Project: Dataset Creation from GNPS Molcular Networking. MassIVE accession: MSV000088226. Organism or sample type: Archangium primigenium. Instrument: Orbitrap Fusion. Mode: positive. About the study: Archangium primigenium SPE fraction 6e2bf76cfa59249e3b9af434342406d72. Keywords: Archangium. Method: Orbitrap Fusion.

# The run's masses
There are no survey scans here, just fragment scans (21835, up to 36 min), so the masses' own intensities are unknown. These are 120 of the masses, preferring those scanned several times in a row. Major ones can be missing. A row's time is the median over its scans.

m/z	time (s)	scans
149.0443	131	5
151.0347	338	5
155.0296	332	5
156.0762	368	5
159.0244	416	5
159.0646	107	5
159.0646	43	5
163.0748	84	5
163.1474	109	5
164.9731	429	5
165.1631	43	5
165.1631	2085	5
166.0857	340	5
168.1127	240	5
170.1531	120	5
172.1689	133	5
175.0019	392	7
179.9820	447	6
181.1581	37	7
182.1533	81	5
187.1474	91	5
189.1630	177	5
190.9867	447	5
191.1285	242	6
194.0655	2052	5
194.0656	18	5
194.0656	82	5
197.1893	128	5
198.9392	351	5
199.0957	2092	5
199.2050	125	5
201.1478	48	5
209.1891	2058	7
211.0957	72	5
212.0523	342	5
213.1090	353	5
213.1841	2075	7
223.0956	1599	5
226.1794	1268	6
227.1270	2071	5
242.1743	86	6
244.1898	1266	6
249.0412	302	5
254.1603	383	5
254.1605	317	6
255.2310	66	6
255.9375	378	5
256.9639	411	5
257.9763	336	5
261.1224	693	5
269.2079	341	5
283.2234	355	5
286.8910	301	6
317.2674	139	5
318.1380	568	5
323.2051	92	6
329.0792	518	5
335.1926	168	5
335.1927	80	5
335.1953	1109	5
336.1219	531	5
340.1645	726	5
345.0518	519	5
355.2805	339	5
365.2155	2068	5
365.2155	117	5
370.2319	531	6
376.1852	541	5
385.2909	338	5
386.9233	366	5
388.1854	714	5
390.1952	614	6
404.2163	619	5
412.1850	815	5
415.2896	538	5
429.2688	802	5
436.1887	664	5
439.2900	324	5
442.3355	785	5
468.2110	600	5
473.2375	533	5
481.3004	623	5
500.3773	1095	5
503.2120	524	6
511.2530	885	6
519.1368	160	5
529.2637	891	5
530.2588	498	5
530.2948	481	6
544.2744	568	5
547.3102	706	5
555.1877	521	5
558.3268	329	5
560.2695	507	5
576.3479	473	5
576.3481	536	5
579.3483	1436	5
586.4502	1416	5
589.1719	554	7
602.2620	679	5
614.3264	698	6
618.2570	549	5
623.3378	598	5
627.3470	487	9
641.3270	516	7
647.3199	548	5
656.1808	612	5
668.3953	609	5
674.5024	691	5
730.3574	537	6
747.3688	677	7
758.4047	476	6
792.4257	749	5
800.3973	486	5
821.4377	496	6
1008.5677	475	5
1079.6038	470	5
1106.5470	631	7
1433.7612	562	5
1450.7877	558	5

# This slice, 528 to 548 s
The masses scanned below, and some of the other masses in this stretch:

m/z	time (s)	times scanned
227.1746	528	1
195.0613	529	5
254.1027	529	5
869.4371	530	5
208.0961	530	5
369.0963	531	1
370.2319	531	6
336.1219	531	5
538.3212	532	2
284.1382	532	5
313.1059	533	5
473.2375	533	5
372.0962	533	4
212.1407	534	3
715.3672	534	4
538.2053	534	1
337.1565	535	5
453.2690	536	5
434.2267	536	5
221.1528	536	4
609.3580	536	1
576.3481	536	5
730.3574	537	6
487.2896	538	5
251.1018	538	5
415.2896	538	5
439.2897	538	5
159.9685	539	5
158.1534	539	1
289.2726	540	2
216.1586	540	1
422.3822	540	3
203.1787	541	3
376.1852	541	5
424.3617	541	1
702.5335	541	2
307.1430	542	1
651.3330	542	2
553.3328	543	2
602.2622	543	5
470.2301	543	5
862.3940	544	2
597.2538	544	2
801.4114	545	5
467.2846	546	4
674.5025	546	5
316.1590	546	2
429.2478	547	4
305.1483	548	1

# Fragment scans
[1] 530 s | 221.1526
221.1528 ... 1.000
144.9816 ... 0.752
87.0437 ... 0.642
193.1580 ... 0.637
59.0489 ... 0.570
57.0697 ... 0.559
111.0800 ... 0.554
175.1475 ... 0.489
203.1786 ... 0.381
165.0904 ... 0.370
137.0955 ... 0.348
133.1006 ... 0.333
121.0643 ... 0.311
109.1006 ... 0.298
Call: Ion formula C14H21O2+; adduct and structure open. Confidence 1.00.
Fragment ions:
221.1528 C14H21O2+ (precursor)
193.1580 C13H21O+ (CO lost)
175.1475 C13H19+ (CH2O2 lost)
165.0904 C10H13O2+ (C4H8 lost)
137.0955 C9H13O+ (C5H8O lost)
133.1006 C10H13+ (C4H8O2 lost)
121.0643 C8H9O+
111.0800 C7H11O+
109.1006 C8H13+
87.0437 C4H7O2+
59.0489 C3H7O+
57.0697 C4H9+

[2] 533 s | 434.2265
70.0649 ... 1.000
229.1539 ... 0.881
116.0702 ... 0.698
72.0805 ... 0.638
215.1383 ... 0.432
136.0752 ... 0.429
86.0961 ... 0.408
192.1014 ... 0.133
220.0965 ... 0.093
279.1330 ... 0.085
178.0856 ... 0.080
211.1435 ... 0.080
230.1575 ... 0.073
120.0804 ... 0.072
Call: C22H32N3O6+; most likely C22H31N3O6 as [M+H]+. No structure assigned. Confidence 0.99.
Fragment ions:
279.1330 C14H19N2O4+
229.1539 C11H21N2O3+
220.0965 C12H14NO3+
215.1383 C10H19N2O3+
211.1435 C11H19N2O2+
192.1014 C11H14NO2+
178.0856 C10H12NO2+
136.0752 C8H10NO+
120.0804 C8H10N+
116.0702 C5H10NO2+
86.0961 C5H12N+
72.0805 C4H10N+
70.0649 C4H8N+

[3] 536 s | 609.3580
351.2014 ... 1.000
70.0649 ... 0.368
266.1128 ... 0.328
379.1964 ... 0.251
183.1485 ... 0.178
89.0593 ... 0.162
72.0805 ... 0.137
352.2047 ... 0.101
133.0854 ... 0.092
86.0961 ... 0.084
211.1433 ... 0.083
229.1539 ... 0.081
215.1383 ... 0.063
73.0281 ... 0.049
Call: Best ion formula, uncertain: C29H49N6O8+. Confidence 0.82.
Fragment ions:
379.1964 C18H27N4O5+
351.2014 C17H27N4O4+
266.1128 C12H16N3O4+
229.1539 C11H21N2O3+
215.1383 C10H19N2O3+
211.1433 C11H19N2O2+
183.1485 C10H19N2O+
86.0961 C5H12N+
73.0281 C3H5O2+
72.0805 C4H10N+
70.0649 C4H8N+

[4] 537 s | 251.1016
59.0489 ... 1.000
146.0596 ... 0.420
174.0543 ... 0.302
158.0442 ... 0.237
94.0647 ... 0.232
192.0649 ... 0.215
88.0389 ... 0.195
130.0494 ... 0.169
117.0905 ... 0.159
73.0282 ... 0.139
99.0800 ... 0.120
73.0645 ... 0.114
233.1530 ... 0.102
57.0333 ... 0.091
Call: Tentatively 2-acetamido-4-(2-aminophenyl)-4-oxobutanoic acid, CC(=O)NC(CC(=O)c1ccccc1N)C(=O)O (C12H14N2O4, [M+H]+). Confidence 0.69.
Ranked candidates for C12H14N2O4 [M+H]+:
2-acetamido-4-(2-aminophenyl)-4-oxobutanoic acid, CC(=O)NC(CC(=O)c1ccccc1N)C(=O)O: 69%
something else: 31%
Fragment ions:
192.0649 C10H10NO3+ (C2H5NO lost)
174.0543 C10H8NO2+ (C2H7NO2 lost)
158.0442 C6H8NO4+ (C6H7N lost)
146.0596 C9H8NO+
130.0494 C5H8NO3+
99.0800 C6H11O+
94.0647 C6H8N+
88.0389 C3H6NO2+
73.0645 C4H9O+
73.0282 C3H5O2+
59.0489 C3H7O+
57.0333 C3H5O+

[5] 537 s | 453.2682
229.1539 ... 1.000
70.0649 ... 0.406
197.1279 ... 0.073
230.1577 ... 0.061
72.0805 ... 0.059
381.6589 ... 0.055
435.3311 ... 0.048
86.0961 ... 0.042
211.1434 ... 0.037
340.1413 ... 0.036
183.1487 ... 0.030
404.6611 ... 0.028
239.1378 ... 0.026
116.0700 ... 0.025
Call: C22H37N4O6+; most likely C22H36N4O6 as [M+H]+. No structure assigned. Confidence 0.83.
Fragment ions:
229.1539 C11H21N2O3+
197.1279 C10H17N2O2+
86.0961 C5H12N+
72.0805 C4H10N+
70.0649 C4H8N+

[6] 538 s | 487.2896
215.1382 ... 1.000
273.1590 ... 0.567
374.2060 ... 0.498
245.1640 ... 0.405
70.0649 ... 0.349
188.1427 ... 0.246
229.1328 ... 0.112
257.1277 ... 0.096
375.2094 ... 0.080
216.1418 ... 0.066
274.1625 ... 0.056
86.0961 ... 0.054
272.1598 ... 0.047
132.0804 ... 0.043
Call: C26H39N4O5+; most likely C26H38N4O5 as [M+H]+. No structure assigned. Confidence 0.88.
Fragment ions:
374.2060 C20H28N3O4+
273.1590 C16H21N2O2+
272.1598 C12H22N3O4+
257.1277 C15H17N2O2+
245.1640 C15H21N2O+
229.1328 C14H17N2O+
215.1382 C10H19N2O3+
188.1427 C13H18N+
132.0804 C9H10N+
86.0961 C5H12N+
70.0649 C4H8N+

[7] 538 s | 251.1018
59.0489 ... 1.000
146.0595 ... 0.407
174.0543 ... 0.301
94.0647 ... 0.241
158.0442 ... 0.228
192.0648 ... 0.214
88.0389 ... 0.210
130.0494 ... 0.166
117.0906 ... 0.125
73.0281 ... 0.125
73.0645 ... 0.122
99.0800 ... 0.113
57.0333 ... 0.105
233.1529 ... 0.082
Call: Tentatively 2-acetamido-4-(2-aminophenyl)-4-oxobutanoic acid, CC(=O)NC(CC(=O)c1ccccc1N)C(=O)O (C12H14N2O4, [M+H]+). Confidence 0.69.
Ranked candidates for C12H14N2O4 [M+H]+:
2-acetamido-4-(2-aminophenyl)-4-oxobutanoic acid, CC(=O)NC(CC(=O)c1ccccc1N)C(=O)O: 69%
something else: 31%
Fragment ions:
192.0648 C10H10NO3+ (C2H5NO lost)
174.0543 C10H8NO2+ (C2H7NO2 lost)
158.0442 C6H8NO4+ (C6H7N lost)
146.0595 C9H8NO+
130.0494 C5H8NO3+
99.0800 C6H11O+
94.0647 C6H8N+
88.0389 C3H6NO2+
73.0645 C4H9O+
73.0281 C3H5O2+
59.0489 C3H7O+
57.0333 C3H5O+

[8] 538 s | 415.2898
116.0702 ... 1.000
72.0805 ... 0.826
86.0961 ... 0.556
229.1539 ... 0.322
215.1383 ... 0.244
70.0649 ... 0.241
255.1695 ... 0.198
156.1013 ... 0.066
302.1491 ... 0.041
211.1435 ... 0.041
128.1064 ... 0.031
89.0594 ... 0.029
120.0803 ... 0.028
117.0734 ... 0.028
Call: Best ion formula, uncertain: C20H39N4O5+. The call may need more than this one scan. Confidence 0.64.
Fragment ions:
255.1695 C13H23N2O3+
229.1539 C11H21N2O3+
215.1383 C10H19N2O3+
211.1435 C11H19N2O2+
156.1013 C8H14NO2+
116.0702 C5H10NO2+
86.0961 C5H12N+
72.0805 C4H10N+
70.0649 C4H8N+

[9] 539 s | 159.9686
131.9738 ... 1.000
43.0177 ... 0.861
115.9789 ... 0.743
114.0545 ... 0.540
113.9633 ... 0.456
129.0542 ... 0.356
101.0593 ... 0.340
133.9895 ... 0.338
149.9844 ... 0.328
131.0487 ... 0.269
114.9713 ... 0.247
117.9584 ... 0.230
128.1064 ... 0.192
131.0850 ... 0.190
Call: Reads as iron adduct ion (FeC3H6NO3+). Confidence 0.97.

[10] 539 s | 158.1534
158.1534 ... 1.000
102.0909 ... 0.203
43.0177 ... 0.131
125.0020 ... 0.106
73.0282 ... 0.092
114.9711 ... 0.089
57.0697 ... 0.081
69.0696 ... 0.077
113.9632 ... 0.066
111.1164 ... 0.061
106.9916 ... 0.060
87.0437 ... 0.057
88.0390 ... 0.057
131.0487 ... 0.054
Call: Ion formula C9H20NO+; adduct and structure open.

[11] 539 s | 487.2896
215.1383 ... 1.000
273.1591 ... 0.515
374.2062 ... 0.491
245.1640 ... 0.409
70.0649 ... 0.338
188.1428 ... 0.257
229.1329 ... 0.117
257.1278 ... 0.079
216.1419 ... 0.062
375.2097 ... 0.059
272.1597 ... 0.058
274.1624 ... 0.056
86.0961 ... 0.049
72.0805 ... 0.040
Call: C26H39N4O5+; most likely C26H38N4O5 as [M+H]+. No structure assigned. Confidence 0.88.
Fragment ions:
374.2062 C20H28N3O4+
273.1591 C16H21N2O2+
272.1597 C12H22N3O4+
257.1278 C15H17N2O2+
245.1640 C15H21N2O+
229.1329 C14H17N2O+
215.1383 C10H19N2O3+
188.1428 C13H18N+
86.0961 C5H12N+
70.0649 C4H8N+

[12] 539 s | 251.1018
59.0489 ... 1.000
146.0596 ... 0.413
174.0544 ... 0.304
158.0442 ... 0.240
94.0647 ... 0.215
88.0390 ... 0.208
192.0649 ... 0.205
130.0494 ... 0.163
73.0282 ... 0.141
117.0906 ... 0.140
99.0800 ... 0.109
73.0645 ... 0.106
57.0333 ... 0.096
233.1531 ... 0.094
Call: Tentatively 2-acetamido-4-(2-aminophenyl)-4-oxobutanoic acid, CC(=O)NC(CC(=O)c1ccccc1N)C(=O)O (C12H14N2O4, [M+H]+). Confidence 0.69.
Ranked candidates for C12H14N2O4 [M+H]+:
2-acetamido-4-(2-aminophenyl)-4-oxobutanoic acid, CC(=O)NC(CC(=O)c1ccccc1N)C(=O)O: 69%
something else: 31%
Fragment ions:
192.0649 C10H10NO3+ (C2H5NO lost)
174.0544 C10H8NO2+ (C2H7NO2 lost)
158.0442 C6H8NO4+ (C6H7N lost)
146.0596 C9H8NO+
130.0494 C5H8NO3+
99.0800 C6H11O+
94.0647 C6H8N+
88.0390 C3H6NO2+
73.0645 C4H9O+
73.0282 C3H5O2+
59.0489 C3H7O+
57.0333 C3H5O+

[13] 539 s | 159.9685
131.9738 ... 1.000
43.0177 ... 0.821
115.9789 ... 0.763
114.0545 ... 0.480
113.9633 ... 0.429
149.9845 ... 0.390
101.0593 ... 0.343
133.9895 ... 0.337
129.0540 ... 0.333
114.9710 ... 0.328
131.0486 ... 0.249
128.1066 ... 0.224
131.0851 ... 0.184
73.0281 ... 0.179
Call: Reads as iron adduct ion (FeC3H6NO3+). Confidence 0.97.

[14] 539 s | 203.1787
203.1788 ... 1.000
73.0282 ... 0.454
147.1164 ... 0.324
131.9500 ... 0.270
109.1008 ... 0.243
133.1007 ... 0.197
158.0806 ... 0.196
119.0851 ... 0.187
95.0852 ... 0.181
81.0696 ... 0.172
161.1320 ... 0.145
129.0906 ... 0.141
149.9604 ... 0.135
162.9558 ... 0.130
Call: Losses from the precursor: C3H6 to 161.1320, C4H8 to 147.1164. Low-mass fragments fit 161.1320 C12H17+, 147.1164 C11H15+, 133.1007 C10H13+, 119.0851 C9H11+, 109.1008 C8H13+, 95.0852 C7H11+, 81.0696 C6H9+.

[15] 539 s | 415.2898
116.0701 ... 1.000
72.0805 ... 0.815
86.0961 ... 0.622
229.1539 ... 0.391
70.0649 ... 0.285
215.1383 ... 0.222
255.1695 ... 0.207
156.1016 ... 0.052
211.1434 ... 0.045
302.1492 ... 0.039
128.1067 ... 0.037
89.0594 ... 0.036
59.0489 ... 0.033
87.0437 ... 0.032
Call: Formula candidates: C20H39N4O5+, score 0.58. If right, neutral C20H38N4O5, [M+H]+. If C20H39N4O5+: assigned ions: 255.1695 C13H23N2O3+, 229.1539 C11H21N2O3+, 215.1383 C10H19N2O3+, 211.1434 C11H19N2O2+, 156.1016 C8H14NO2+, 116.0701 C5H10NO2+, 86.0961 C5H12N+, 72.0805 C4H10N+, 70.0649 C4H8N+.

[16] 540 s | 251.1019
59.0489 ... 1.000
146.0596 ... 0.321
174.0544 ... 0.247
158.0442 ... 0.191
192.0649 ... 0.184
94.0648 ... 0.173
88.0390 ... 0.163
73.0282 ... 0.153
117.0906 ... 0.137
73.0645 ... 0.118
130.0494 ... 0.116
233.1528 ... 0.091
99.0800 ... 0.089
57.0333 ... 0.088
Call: Tentatively 2-acetamido-4-(2-aminophenyl)-4-oxobutanoic acid, CC(=O)NC(CC(=O)c1ccccc1N)C(=O)O (C12H14N2O4, [M+H]+). Confidence 0.68.
Ranked candidates for C12H14N2O4 [M+H]+:
2-acetamido-4-(2-aminophenyl)-4-oxobutanoic acid, CC(=O)NC(CC(=O)c1ccccc1N)C(=O)O: 68%
something else: 32%
Fragment ions:
192.0649 C10H10NO3+ (C2H5NO lost)
174.0544 C10H8NO2+ (C2H7NO2 lost)
158.0442 C6H8NO4+ (C6H7N lost)
146.0596 C9H8NO+
130.0494 C5H8NO3+
99.0800 C6H11O+
94.0648 C6H8N+
88.0390 C3H6NO2+
73.0645 C4H9O+
73.0282 C3H5O2+
59.0489 C3H7O+
57.0333 C3H5O+

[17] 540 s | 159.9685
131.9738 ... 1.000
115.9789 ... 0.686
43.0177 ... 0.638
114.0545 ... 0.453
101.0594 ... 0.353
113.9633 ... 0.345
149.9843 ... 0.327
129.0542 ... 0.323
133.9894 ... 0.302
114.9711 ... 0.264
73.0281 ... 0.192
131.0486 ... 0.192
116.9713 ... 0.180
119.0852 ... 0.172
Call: Reads as iron adduct ion (FeC3H6NO3+). Confidence 0.97.

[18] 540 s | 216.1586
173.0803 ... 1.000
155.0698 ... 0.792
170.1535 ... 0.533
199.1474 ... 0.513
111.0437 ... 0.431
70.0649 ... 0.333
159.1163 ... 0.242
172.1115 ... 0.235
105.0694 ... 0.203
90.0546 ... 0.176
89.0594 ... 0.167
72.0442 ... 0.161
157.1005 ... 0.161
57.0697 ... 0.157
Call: C11H22NO3+; most likely C11H21NO3 as [M+H]+. No structure assigned. Some main peaks are unassigned, so the spectrum may be mixed.

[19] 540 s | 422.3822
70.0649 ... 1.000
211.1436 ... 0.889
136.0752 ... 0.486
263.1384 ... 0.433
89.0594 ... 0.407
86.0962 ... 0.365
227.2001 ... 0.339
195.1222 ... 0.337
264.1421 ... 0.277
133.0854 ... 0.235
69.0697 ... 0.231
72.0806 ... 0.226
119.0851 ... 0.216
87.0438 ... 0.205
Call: Best ion formula, uncertain: C23H52NO5+. The call may need more than this one scan. Confidence 0.51.
Fragment ions:
227.2001 C14H27O2+
195.1222 C8H19O5+
119.0851 C9H11+
87.0438 C4H7O2+
69.0697 C5H9+

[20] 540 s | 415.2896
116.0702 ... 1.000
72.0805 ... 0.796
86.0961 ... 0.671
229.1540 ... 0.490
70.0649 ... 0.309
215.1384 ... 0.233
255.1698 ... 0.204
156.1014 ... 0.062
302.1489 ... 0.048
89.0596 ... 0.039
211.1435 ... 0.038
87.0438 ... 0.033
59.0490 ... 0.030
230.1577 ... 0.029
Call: Formula candidates: C20H39N4O5+, score 0.61. If right, neutral C20H38N4O5, [M+H]+. If C20H39N4O5+: peaks explained: 255.1698 C13H23N2O3+, 229.1540 C11H21N2O3+, 215.1384 C10H19N2O3+, 156.1014 C8H14NO2+, 116.0702 C5H10NO2+, 86.0961 C5H12N+, 72.0805 C4H10N+, 70.0649 C4H8N+.

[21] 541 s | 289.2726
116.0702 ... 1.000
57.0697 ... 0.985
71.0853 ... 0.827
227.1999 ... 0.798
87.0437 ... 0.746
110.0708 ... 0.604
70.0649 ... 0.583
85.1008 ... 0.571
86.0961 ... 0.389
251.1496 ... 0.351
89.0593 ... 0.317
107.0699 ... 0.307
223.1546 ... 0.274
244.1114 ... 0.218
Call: Low-mass fragments fit 107.0699 C4H11O3+, 89.0593 C4H9O2+, 87.0437 C4H7O2+, 86.0961 C5H12N+, 85.1008 C6H13+, 71.0853 C5H11+, 70.0649 C4H8N+, 57.0697 C4H9+.

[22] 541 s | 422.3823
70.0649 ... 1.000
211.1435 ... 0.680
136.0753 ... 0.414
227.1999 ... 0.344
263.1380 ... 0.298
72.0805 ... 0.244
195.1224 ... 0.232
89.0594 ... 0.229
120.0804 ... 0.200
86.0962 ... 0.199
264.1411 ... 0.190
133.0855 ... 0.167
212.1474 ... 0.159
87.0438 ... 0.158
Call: Best ion formula, uncertain: C23H52NO5+. The call may need more than this one scan. Confidence 0.64.
Fragment ions:
227.1999 C14H27O2+
195.1224 C8H19O5+
87.0438 C4H7O2+

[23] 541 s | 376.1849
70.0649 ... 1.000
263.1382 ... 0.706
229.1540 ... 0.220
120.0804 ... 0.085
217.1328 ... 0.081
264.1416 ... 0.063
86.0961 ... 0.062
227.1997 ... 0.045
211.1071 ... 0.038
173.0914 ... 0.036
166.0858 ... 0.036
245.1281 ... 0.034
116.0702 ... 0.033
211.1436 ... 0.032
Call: C19H26N3O5+; most likely C19H25N3O5 as [M+H]+. No structure assigned. Confidence 0.99. Class: Polypeptides.
Ranked candidates for C19H25N3O5 [M+H]+:
CC(=O)NC(C)C(=O)N1CCCC1C(=O)NC(Cc1ccccc1)C(=O)O (in silico): 16%
something else: 84%
Fragment ions:
263.1382 C14H19N2O3+
229.1540 C11H21N2O3+
217.1328 C13H17N2O+
120.0804 C8H10N+
86.0961 C5H12N+
70.0649 C4H8N+

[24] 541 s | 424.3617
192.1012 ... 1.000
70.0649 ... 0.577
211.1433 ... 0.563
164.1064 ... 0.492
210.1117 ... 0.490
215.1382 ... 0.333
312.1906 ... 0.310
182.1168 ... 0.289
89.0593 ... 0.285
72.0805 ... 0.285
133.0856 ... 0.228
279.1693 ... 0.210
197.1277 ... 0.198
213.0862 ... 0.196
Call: Low-mass fragments fit 164.1064 C10H14NO+, 133.0856 C6H13O3+, 89.0593 C4H9O2+, 72.0805 C4H10N+, 70.0649 C4H8N+.

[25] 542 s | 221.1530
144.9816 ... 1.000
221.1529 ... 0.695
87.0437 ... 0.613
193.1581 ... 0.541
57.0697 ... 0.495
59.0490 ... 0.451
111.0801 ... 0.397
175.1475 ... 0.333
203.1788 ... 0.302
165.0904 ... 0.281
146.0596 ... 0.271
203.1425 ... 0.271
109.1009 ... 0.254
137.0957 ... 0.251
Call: C14H21O2+; most likely C14H20O2 as [M+H]+. No structure assigned. Confidence 0.90.
Fragment ions:
221.1529 C14H21O2+ (precursor)
203.1425 C14H19O+ (H2O lost)
193.1581 C13H21O+ (CO lost)
175.1475 C13H19+ (CH2O2 lost)
165.0904 C10H13O2+ (C4H8 lost)
137.0957 C9H13O+ (C5H8O lost)
111.0801 C7H11O+
109.1009 C8H13+
87.0437 C4H7O2+
59.0490 C3H7O+
57.0697 C4H9+

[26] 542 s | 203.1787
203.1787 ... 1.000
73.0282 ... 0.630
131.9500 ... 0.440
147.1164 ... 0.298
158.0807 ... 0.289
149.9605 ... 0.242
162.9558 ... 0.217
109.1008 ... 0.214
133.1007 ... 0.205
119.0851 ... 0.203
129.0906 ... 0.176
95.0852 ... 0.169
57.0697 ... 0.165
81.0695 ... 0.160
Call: Ion formula C15H23+; adduct and structure open.

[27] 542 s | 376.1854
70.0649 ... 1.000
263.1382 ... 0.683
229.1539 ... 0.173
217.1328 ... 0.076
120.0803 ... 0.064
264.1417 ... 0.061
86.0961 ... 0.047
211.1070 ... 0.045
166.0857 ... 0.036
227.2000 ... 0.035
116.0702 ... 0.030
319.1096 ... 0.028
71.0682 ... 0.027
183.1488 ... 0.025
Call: C19H26N3O5+; most likely C19H25N3O5 as [M+H]+. No structure assigned. Confidence 0.99. Class: Polypeptides.
Ranked candidates for C19H25N3O5 [M+H]+:
CC(=O)NC(C)C(=O)N1CCCC1C(=O)NC(Cc1ccccc1)C(=O)O (in silico): 16%
something else: 84%
Fragment ions:
263.1382 C14H19N2O3+
229.1539 C11H21N2O3+
217.1328 C13H17N2O+
211.1070 C10H15N2O3+
120.0803 C8H10N+
86.0961 C5H12N+
70.0649 C4H8N+

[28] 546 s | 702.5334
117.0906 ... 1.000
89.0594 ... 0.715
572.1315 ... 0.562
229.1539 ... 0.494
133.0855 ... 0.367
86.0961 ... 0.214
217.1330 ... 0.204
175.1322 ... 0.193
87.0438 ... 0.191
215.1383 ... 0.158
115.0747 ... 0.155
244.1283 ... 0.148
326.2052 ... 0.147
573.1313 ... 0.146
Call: Ion formula C35H76NO12+; adduct and structure open. Confidence 0.91. Class: Organooxygen compounds.
Fragment ions:
175.1322 C9H19O3+
133.0855 C6H13O3+
117.0906 C6H13O2+
115.0747 C6H11O2+
89.0594 C4H9O2+
87.0438 C4H7O2+

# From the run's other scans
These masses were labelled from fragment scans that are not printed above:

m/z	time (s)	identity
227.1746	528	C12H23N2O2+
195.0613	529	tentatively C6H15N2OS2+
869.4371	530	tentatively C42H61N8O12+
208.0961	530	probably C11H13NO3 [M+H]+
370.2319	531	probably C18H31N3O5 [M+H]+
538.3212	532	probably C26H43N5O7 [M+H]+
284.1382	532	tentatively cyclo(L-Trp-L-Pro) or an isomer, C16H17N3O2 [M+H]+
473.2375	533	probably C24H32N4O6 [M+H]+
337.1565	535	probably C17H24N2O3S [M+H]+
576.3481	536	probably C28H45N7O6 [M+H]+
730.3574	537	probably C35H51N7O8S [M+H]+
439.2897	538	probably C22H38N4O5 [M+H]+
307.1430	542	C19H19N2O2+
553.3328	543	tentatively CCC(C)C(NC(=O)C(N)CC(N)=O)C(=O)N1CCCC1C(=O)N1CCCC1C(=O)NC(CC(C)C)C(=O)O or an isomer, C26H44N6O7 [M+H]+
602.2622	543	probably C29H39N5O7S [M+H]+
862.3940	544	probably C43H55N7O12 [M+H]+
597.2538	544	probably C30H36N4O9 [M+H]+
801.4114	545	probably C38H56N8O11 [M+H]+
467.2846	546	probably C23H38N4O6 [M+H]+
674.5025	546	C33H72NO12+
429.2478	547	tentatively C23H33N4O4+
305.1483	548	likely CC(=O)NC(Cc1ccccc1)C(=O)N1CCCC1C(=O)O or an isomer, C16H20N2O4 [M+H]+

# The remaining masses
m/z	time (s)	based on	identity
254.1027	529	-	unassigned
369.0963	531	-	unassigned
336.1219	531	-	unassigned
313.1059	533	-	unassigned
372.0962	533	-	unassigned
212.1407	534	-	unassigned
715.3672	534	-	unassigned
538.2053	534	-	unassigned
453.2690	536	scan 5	probably C22H36N4O6 [M+H]+
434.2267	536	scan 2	probably C22H31N3O6 [M+H]+
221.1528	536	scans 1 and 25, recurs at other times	probably C14H20O2 [M+H]+ (perhaps background, or a peak's tail)
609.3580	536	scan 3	tentatively C29H49N6O8+
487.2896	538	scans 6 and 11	probably C26H38N4O5 [M+H]+
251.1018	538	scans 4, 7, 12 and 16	tentatively 2-acetamido-4-(2-aminophenyl)-4-oxobutanoic acid, C12H14N2O4 [M+H]+
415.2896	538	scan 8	tentatively C20H39N4O5+
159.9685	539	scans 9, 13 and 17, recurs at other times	probably an iron adduct ion (perhaps background, or a peak's tail)
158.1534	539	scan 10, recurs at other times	probably C9H20NO+ (perhaps background, or a peak's tail)
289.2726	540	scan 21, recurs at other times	unassigned (perhaps background, or a peak's tail)
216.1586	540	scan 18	probably C11H21NO3 [M+H]+ (the spectrum may be mixed)
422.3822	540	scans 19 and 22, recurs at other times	tentatively C23H52NO5+ (perhaps background, or a peak's tail)
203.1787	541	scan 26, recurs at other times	probably C15H23+ (perhaps background, or a peak's tail)
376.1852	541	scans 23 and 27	probably C19H25N3O5 [M+H]+
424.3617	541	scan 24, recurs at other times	unassigned (perhaps background, or a peak's tail)
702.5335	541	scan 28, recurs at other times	C35H76NO12+ (perhaps background, or a peak's tail)
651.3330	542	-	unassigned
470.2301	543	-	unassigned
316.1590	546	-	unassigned